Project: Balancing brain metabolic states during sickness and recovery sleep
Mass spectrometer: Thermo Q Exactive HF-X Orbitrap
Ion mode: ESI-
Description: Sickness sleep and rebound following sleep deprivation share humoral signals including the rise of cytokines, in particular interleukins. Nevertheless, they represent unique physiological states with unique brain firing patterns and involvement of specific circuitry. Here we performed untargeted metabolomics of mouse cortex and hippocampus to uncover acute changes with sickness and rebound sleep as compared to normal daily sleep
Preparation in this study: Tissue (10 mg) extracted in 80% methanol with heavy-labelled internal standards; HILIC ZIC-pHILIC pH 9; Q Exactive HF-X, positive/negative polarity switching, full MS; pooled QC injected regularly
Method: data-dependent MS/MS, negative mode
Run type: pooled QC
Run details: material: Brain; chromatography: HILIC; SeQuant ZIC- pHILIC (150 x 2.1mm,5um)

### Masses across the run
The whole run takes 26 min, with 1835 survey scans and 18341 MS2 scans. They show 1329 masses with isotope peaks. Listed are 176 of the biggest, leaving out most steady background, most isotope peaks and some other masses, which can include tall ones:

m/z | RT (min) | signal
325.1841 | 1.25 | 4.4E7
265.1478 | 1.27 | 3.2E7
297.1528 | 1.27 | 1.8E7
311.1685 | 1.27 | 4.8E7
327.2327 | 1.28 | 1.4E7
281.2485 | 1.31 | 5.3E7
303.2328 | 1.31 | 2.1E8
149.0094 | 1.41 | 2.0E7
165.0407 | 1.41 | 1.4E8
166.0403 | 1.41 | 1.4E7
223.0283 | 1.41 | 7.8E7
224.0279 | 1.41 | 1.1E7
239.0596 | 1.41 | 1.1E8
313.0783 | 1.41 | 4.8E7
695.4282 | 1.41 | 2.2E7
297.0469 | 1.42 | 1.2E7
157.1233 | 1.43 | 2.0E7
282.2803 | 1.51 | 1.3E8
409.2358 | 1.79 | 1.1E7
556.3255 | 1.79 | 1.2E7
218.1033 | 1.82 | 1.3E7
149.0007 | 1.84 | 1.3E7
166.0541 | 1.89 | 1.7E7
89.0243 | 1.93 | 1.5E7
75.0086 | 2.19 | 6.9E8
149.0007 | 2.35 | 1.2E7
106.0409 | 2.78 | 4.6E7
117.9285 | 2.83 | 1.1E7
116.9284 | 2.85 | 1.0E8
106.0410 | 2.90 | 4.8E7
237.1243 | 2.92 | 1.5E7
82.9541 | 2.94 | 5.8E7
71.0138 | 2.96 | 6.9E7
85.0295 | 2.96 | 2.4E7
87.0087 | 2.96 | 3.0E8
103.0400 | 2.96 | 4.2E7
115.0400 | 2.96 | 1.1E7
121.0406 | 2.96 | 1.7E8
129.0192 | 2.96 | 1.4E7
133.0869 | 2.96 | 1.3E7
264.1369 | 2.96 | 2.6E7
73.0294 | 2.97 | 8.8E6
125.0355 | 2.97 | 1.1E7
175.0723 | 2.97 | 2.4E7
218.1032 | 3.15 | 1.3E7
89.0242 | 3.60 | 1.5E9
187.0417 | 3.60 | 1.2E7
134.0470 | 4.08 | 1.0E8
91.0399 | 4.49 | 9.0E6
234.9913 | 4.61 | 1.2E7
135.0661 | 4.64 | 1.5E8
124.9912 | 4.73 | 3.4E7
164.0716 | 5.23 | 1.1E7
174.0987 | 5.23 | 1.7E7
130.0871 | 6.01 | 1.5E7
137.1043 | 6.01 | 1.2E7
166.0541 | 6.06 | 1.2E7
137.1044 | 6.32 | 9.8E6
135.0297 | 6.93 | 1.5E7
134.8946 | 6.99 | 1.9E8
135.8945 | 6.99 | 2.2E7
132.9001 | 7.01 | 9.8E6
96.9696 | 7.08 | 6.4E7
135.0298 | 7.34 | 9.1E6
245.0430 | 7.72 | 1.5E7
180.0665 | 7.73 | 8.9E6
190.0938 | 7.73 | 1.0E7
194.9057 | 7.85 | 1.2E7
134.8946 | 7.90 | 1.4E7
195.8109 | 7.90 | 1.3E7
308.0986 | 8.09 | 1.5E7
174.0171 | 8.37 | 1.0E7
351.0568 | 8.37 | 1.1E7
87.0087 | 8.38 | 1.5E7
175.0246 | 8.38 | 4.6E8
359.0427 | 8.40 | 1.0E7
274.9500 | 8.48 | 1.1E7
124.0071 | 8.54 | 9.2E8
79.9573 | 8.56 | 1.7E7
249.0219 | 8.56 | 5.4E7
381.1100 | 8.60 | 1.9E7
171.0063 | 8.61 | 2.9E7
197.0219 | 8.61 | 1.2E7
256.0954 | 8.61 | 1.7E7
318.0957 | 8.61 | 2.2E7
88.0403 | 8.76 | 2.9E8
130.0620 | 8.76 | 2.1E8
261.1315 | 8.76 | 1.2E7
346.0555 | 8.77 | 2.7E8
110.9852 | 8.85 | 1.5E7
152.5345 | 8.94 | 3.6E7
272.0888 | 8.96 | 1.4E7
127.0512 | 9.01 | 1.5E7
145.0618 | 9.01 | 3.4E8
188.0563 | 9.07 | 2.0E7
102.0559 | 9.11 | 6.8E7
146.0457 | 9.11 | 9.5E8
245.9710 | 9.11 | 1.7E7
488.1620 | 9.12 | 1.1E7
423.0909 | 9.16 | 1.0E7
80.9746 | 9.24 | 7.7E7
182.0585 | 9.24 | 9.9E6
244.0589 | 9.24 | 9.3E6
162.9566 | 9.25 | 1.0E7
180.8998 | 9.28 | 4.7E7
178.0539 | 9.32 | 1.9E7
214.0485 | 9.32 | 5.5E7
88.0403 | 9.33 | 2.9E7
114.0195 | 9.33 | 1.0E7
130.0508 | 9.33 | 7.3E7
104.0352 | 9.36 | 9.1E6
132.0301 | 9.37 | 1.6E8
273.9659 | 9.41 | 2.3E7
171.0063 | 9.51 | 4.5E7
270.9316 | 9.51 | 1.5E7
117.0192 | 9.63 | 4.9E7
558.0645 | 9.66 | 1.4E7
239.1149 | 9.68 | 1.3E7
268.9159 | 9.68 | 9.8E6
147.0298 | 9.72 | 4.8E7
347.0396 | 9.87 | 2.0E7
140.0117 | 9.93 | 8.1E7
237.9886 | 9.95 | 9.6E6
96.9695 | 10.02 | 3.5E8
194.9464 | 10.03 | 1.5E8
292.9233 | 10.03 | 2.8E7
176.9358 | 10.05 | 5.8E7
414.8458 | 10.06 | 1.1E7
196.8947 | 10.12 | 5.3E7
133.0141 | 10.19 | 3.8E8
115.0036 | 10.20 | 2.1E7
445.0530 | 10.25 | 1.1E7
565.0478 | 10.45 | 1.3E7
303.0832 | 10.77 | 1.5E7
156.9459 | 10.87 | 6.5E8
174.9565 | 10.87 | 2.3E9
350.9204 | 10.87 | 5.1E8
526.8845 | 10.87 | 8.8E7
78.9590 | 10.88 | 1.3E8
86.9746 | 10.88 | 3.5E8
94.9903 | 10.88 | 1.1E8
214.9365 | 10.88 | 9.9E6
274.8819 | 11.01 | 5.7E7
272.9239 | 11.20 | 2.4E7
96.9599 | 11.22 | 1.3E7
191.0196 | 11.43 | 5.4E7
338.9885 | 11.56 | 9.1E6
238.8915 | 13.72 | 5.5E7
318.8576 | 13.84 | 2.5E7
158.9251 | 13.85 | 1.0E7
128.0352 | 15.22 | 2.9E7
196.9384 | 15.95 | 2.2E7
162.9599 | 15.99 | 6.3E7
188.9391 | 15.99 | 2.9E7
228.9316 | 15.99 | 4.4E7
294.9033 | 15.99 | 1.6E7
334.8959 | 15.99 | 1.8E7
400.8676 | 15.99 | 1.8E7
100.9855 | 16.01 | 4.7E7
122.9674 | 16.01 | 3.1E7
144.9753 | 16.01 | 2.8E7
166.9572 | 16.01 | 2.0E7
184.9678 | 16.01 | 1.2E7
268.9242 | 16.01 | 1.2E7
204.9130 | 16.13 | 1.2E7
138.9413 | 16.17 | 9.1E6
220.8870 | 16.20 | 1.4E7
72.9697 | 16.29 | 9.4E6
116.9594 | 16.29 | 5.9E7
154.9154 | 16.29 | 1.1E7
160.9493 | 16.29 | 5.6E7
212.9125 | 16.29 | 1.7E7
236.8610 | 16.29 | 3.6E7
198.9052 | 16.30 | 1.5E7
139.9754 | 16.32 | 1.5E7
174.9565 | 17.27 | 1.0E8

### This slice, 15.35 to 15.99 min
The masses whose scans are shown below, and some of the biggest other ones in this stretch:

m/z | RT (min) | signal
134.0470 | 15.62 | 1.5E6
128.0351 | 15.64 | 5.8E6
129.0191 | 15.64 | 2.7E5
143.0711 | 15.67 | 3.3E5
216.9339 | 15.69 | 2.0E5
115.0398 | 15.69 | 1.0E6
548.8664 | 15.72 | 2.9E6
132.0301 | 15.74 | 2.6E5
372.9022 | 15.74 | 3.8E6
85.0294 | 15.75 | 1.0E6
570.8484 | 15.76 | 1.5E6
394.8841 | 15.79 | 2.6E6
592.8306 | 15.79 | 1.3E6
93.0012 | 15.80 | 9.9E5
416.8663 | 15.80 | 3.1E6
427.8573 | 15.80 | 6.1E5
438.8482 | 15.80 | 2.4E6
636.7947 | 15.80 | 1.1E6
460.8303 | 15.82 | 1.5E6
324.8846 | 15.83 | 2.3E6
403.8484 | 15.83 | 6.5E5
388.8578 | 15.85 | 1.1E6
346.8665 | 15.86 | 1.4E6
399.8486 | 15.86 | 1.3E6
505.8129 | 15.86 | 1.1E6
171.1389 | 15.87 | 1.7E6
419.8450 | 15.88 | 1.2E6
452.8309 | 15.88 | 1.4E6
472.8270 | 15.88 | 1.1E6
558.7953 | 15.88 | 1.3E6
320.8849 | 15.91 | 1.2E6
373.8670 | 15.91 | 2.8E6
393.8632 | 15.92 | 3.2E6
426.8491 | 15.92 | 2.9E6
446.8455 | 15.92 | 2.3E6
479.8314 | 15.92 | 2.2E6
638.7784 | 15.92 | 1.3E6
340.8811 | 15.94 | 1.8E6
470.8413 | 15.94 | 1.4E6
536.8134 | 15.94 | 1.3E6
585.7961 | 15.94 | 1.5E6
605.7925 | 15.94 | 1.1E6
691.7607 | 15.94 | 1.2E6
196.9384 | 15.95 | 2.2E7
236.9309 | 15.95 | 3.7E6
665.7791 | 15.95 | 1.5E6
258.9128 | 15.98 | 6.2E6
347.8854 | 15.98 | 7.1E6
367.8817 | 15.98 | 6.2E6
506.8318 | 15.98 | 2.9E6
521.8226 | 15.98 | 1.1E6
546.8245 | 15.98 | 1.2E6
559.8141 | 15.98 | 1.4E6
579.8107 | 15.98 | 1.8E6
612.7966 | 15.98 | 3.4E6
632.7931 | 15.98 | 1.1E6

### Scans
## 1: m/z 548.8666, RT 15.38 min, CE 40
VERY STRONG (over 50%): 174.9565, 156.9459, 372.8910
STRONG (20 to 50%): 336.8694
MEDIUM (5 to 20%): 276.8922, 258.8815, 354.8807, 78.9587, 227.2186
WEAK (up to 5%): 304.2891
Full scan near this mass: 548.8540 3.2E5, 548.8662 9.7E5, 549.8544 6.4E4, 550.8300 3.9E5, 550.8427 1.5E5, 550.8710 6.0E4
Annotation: Likely inorganic or metal-containing ion. Confidence 0.80.

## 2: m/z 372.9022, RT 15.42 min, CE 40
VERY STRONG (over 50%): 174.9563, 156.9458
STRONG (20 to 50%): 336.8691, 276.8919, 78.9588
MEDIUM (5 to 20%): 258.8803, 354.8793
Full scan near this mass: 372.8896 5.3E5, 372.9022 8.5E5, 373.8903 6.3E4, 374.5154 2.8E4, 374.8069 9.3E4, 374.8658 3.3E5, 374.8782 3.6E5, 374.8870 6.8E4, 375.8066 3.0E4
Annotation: Likely inorganic or metal-containing ion. Confidence 0.80.

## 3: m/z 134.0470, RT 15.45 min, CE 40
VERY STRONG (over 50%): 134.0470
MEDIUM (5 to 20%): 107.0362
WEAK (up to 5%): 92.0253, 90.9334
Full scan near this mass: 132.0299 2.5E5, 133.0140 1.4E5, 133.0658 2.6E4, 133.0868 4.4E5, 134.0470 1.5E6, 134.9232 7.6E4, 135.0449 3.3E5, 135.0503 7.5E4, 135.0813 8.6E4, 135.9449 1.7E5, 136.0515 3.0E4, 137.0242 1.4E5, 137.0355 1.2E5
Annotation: Composition C5H4N5-; not identified further. Confidence 1.00.
Peak assignments: m/z 92.0253 C4H2N3- (CH2N2 lost) | m/z 107.0362 C4H3N4- (HCN lost) | m/z 134.0470 C5H4N5- (precursor)

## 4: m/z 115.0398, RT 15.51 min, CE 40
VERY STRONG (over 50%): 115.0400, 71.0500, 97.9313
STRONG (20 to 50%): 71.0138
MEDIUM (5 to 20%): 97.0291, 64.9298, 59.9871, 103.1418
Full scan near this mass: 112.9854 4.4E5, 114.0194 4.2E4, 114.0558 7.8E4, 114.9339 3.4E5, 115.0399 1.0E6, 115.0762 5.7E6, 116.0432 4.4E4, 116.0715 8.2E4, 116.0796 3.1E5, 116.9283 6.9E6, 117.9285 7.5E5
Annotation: Ion C5H7O3-, likely [M-H]- of C5H8O3; structure open. Confidence 0.93.
Peak assignments: m/z 71.0138 C3H3O2- (C2H4O lost) | m/z 71.0500 C4H7O- (CO2 lost) | m/z 97.0291 C5H5O2- (H2O lost) | m/z 115.0400 C5H7O3- (precursor)
Candidates for C5H8O3 [M-H]-, with the chance of each: 5-oxopentanoate, O=CCCCC(=O)O, p=0.15 | 4-hydroxypent-2-enoic acid, CC(O)C=CC(=O)O, p=0.07 | 3-hydroxypent-3-enoic acid, CC=C(O)CC(=O)O, p=0.07 | something else, p=0.71

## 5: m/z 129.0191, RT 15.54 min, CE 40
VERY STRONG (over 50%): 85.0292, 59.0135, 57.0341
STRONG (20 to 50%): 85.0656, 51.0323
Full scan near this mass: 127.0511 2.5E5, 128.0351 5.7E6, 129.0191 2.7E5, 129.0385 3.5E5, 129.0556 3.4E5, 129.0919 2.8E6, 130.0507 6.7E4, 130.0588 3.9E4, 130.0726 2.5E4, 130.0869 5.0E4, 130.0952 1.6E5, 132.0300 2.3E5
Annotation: Composition C5H5O4-; not identified further. Confidence 1.00.
Peak assignments: m/z 57.0341 C3H5O- (C2O3 lost) | m/z 59.0135 C2H3O2- (C3H2O2 lost) | m/z 85.0292 C4H5O2- (CO2 lost)

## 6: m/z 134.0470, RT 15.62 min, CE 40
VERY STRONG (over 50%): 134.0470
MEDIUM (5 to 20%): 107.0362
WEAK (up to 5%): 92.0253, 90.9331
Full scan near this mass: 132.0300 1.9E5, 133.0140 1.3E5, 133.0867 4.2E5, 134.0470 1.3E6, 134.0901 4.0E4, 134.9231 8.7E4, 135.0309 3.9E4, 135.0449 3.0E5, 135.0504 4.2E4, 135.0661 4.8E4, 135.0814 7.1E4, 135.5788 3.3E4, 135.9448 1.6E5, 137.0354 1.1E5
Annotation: Composition C5H4N5-; not identified further. Confidence 1.00.
Peak assignments: m/z 92.0253 C4H2N3- (CH2N2 lost) | m/z 107.0362 C4H3N4- (HCN lost) | m/z 134.0470 C5H4N5- (precursor)

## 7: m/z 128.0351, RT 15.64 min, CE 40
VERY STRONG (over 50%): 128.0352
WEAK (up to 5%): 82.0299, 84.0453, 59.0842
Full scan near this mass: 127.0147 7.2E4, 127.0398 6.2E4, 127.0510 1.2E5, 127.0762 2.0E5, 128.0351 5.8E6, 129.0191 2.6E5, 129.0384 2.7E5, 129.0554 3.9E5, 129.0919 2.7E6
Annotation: Composition C5H6NO3-; not identified further. Confidence 1.00.
Peak assignments: m/z 82.0299 C4H4NO- (CH2O2 lost) | m/z 84.0453 C4H6NO- (CO2 lost) | m/z 128.0352 C5H6NO3- (precursor)

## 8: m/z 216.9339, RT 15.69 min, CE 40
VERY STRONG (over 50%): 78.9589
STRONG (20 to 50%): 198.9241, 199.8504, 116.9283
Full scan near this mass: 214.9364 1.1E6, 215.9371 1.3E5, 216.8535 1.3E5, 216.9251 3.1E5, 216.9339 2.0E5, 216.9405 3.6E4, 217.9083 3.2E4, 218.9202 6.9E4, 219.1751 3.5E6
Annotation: Likely inorganic or metal-containing ion. Confidence 0.80. The spectrum may be mixed.

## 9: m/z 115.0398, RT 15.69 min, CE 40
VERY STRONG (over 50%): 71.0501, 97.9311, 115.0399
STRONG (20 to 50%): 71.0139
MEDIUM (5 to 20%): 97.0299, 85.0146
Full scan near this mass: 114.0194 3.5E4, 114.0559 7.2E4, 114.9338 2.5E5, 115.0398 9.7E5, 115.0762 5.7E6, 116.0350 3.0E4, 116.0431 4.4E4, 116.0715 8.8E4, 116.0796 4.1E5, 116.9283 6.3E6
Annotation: Ion C5H7O3-, likely [M-H]- of C5H8O3; structure open. Confidence 0.92.
Peak assignments: m/z 71.0139 C3H3O2- (C2H4O lost) | m/z 71.0501 C4H7O- (CO2 lost) | m/z 97.0299 C5H5O2- (H2O lost) | m/z 115.0399 C5H7O3- (precursor)

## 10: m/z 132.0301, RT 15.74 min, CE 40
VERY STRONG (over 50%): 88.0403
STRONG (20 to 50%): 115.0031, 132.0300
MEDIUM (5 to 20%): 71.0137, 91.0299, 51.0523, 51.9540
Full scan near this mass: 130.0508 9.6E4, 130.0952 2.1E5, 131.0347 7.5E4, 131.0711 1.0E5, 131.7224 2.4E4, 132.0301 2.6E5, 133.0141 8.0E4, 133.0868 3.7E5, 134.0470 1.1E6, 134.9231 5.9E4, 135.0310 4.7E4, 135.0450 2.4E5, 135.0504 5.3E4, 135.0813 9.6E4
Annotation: Composition C4H6NO4-; not identified further. Confidence 1.00.
Peak assignments: m/z 71.0137 C3H3O2- (CH3NO2 lost) | m/z 88.0403 C3H6NO2- (CO2 lost) | m/z 115.0031 C4H3O4- (NH3 lost) | m/z 132.0300 C4H6NO4- (precursor)

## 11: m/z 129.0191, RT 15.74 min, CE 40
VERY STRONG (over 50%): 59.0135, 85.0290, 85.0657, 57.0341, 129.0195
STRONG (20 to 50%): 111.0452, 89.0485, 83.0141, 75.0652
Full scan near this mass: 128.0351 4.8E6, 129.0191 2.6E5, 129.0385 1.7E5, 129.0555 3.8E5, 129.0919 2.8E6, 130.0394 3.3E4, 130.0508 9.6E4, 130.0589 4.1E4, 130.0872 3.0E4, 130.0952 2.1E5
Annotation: Composition C5H5O4-; not identified further. Confidence 1.00.
Peak assignments: m/z 57.0341 C3H5O- (C2O3 lost) | m/z 59.0135 C2H3O2- (C3H2O2 lost) | m/z 83.0141 C4H3O2- (CH2O2 lost) | m/z 85.0290 C4H5O2- (CO2 lost) | m/z 129.0195 C5H5O4- (precursor)

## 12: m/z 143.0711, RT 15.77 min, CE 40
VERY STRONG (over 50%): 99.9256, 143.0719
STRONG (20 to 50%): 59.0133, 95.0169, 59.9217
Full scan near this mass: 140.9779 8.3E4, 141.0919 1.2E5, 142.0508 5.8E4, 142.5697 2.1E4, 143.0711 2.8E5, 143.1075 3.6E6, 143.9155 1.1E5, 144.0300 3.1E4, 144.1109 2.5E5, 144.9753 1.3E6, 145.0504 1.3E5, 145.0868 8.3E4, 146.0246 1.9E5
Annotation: Ion formula probably C7H11O3-. The spectrum may be mixed.

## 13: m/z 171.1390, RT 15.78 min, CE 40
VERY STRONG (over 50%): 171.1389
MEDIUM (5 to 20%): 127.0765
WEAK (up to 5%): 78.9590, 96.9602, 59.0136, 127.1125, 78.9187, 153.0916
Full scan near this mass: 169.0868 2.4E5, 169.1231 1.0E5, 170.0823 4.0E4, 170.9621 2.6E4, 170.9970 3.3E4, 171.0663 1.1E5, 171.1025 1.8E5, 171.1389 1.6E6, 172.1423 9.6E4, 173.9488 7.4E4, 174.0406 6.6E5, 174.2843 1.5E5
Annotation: Ion C10H19O2-, likely [M-H]- of C10H20O2; structure open. Confidence 0.98.
Peak assignments: m/z 59.0136 C2H3O2- | m/z 127.0765 C7H11O2- (C3H8 lost) | m/z 127.1125 C8H15O- (C2H4O lost) | m/z 171.1389 C10H19O2- (precursor)

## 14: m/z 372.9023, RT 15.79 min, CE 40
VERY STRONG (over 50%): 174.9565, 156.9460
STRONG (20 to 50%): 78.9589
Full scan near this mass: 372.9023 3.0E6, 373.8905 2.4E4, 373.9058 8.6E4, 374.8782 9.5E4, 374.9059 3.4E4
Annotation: Likely inorganic or metal-containing ion. Confidence 0.80.

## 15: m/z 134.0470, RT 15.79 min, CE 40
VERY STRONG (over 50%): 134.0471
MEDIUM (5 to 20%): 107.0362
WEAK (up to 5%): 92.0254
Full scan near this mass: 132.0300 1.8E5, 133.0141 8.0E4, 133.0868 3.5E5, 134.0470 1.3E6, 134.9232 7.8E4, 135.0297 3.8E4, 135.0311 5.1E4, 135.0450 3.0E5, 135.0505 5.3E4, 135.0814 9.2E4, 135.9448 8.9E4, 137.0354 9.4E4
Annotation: Composition C5H4N5-; not identified further. Confidence 1.00.
Peak assignments: m/z 92.0254 C4H2N3- (CH2N2 lost) | m/z 107.0362 C4H3N4- (HCN lost) | m/z 134.0471 C5H4N5- (precursor)

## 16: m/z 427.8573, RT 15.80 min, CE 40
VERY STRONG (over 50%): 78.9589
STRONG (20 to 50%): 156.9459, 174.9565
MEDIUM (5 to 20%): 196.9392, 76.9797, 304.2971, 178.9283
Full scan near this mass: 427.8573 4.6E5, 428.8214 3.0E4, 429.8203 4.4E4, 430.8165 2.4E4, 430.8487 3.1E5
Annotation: Likely inorganic or metal-containing ion. Confidence 0.80.

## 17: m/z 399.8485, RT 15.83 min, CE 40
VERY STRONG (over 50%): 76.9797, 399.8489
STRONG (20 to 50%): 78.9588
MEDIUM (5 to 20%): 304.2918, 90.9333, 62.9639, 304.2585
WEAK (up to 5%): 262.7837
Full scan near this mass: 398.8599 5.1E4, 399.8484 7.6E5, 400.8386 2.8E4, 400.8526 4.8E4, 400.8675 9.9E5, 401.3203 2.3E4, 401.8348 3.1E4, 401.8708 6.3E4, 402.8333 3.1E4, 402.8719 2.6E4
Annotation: Likely inorganic or metal-containing ion. Confidence 0.65.

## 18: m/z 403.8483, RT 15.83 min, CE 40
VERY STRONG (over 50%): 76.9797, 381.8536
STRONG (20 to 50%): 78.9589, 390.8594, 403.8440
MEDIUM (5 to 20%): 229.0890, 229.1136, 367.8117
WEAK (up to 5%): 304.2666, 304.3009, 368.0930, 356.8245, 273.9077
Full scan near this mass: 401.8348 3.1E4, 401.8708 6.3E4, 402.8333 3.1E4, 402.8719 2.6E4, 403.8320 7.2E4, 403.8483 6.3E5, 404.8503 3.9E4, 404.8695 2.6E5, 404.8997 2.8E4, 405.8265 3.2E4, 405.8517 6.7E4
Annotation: Likely inorganic or metal-containing ion. Confidence 0.80.

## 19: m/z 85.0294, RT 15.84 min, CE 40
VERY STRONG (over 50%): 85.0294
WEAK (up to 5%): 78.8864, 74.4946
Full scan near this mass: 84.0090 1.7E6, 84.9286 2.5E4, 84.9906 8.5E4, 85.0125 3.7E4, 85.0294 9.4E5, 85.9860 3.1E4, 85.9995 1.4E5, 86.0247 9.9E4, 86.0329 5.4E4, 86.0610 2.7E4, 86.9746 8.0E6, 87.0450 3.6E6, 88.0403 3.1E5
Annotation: Composition C4H5O2-; not identified further. This scan alone may not settle the call.

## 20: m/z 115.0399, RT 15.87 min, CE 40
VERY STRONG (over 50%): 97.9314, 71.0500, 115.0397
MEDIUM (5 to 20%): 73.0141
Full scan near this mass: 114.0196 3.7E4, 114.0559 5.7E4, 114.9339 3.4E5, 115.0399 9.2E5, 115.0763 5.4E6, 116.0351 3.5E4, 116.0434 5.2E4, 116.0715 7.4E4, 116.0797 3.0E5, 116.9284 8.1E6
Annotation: Ion C5H7O3-, likely [M-H]- of C5H8O3; structure open. The spectrum may be mixed.

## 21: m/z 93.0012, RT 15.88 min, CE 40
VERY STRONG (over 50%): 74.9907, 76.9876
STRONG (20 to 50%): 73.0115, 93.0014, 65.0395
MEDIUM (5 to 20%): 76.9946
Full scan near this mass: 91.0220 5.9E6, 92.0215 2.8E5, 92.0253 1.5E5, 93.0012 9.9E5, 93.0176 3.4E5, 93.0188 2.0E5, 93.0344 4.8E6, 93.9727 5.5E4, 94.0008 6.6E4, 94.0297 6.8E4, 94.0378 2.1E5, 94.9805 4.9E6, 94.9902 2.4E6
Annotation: Losses from the precursor: H2O to 74.9907. No formula scored well. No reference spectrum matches. The spectrum may be mixed.

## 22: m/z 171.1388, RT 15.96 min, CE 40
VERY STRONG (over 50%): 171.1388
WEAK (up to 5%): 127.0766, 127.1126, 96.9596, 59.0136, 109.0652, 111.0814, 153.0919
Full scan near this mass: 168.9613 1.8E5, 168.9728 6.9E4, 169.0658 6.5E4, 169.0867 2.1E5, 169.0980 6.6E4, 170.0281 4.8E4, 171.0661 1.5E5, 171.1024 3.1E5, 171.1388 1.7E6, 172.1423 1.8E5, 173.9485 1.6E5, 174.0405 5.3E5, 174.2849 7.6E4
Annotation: Ion C10H19O2-, likely [M-H]- of C10H20O2; structure open. Confidence 0.95.
Peak assignments: m/z 59.0136 C2H3O2- | m/z 109.0652 C7H9O- | m/z 111.0814 C7H11O- (C3H8O lost) | m/z 127.0766 C7H11O2- (C3H8 lost) | m/z 127.1126 C8H15O- (C2H4O lost) | m/z 171.1388 C10H19O2- (precursor)

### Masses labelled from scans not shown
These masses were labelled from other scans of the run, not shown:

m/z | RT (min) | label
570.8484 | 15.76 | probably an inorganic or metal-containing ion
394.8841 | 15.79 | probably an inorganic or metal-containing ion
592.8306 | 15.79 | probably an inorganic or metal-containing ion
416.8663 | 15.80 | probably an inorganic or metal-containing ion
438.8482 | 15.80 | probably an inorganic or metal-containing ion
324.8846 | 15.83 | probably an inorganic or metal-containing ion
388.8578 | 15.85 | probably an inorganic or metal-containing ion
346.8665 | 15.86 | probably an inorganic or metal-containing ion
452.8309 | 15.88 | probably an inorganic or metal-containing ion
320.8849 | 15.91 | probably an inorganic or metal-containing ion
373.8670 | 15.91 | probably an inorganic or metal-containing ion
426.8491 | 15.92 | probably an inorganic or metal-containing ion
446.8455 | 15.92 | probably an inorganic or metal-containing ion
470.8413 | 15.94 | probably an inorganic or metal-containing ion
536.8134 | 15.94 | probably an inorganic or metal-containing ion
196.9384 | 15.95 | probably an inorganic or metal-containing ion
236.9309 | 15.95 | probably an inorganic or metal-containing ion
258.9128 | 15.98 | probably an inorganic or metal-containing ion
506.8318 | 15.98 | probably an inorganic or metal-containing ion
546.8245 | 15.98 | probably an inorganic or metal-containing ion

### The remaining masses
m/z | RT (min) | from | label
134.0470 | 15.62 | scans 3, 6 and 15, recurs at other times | C5H4N5- (perhaps background, or a peak's tail)
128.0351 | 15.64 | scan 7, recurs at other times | C5H6NO3- (perhaps background, or a peak's tail)
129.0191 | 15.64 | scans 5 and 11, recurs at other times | C5H5O4- (perhaps background, or a peak's tail)
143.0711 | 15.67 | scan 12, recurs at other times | tentatively C7H11O3- (the spectrum may be mixed) (perhaps background, or a peak's tail)
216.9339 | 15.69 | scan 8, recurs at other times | probably an inorganic or metal-containing ion (perhaps background, or a peak's tail)
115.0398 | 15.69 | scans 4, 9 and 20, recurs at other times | probably C5H8O3 [M-H]- (perhaps background, or a peak's tail)
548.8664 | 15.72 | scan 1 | probably an inorganic or metal-containing ion
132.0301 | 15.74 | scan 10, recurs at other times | C4H6NO4- (perhaps background, or a peak's tail)
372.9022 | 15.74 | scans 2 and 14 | probably an inorganic or metal-containing ion
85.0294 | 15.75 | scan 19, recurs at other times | probably C4H5O2- (perhaps background, or a peak's tail)
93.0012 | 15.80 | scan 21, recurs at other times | unlabelled (perhaps background, or a peak's tail)
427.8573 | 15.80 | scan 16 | probably an inorganic or metal-containing ion
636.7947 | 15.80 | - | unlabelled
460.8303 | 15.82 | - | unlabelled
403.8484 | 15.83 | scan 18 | probably an inorganic or metal-containing ion
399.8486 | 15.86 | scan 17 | probably an inorganic or metal-containing ion
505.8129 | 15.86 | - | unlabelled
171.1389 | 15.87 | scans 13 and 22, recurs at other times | probably C10H20O2 [M-H]- (perhaps background, or a peak's tail)
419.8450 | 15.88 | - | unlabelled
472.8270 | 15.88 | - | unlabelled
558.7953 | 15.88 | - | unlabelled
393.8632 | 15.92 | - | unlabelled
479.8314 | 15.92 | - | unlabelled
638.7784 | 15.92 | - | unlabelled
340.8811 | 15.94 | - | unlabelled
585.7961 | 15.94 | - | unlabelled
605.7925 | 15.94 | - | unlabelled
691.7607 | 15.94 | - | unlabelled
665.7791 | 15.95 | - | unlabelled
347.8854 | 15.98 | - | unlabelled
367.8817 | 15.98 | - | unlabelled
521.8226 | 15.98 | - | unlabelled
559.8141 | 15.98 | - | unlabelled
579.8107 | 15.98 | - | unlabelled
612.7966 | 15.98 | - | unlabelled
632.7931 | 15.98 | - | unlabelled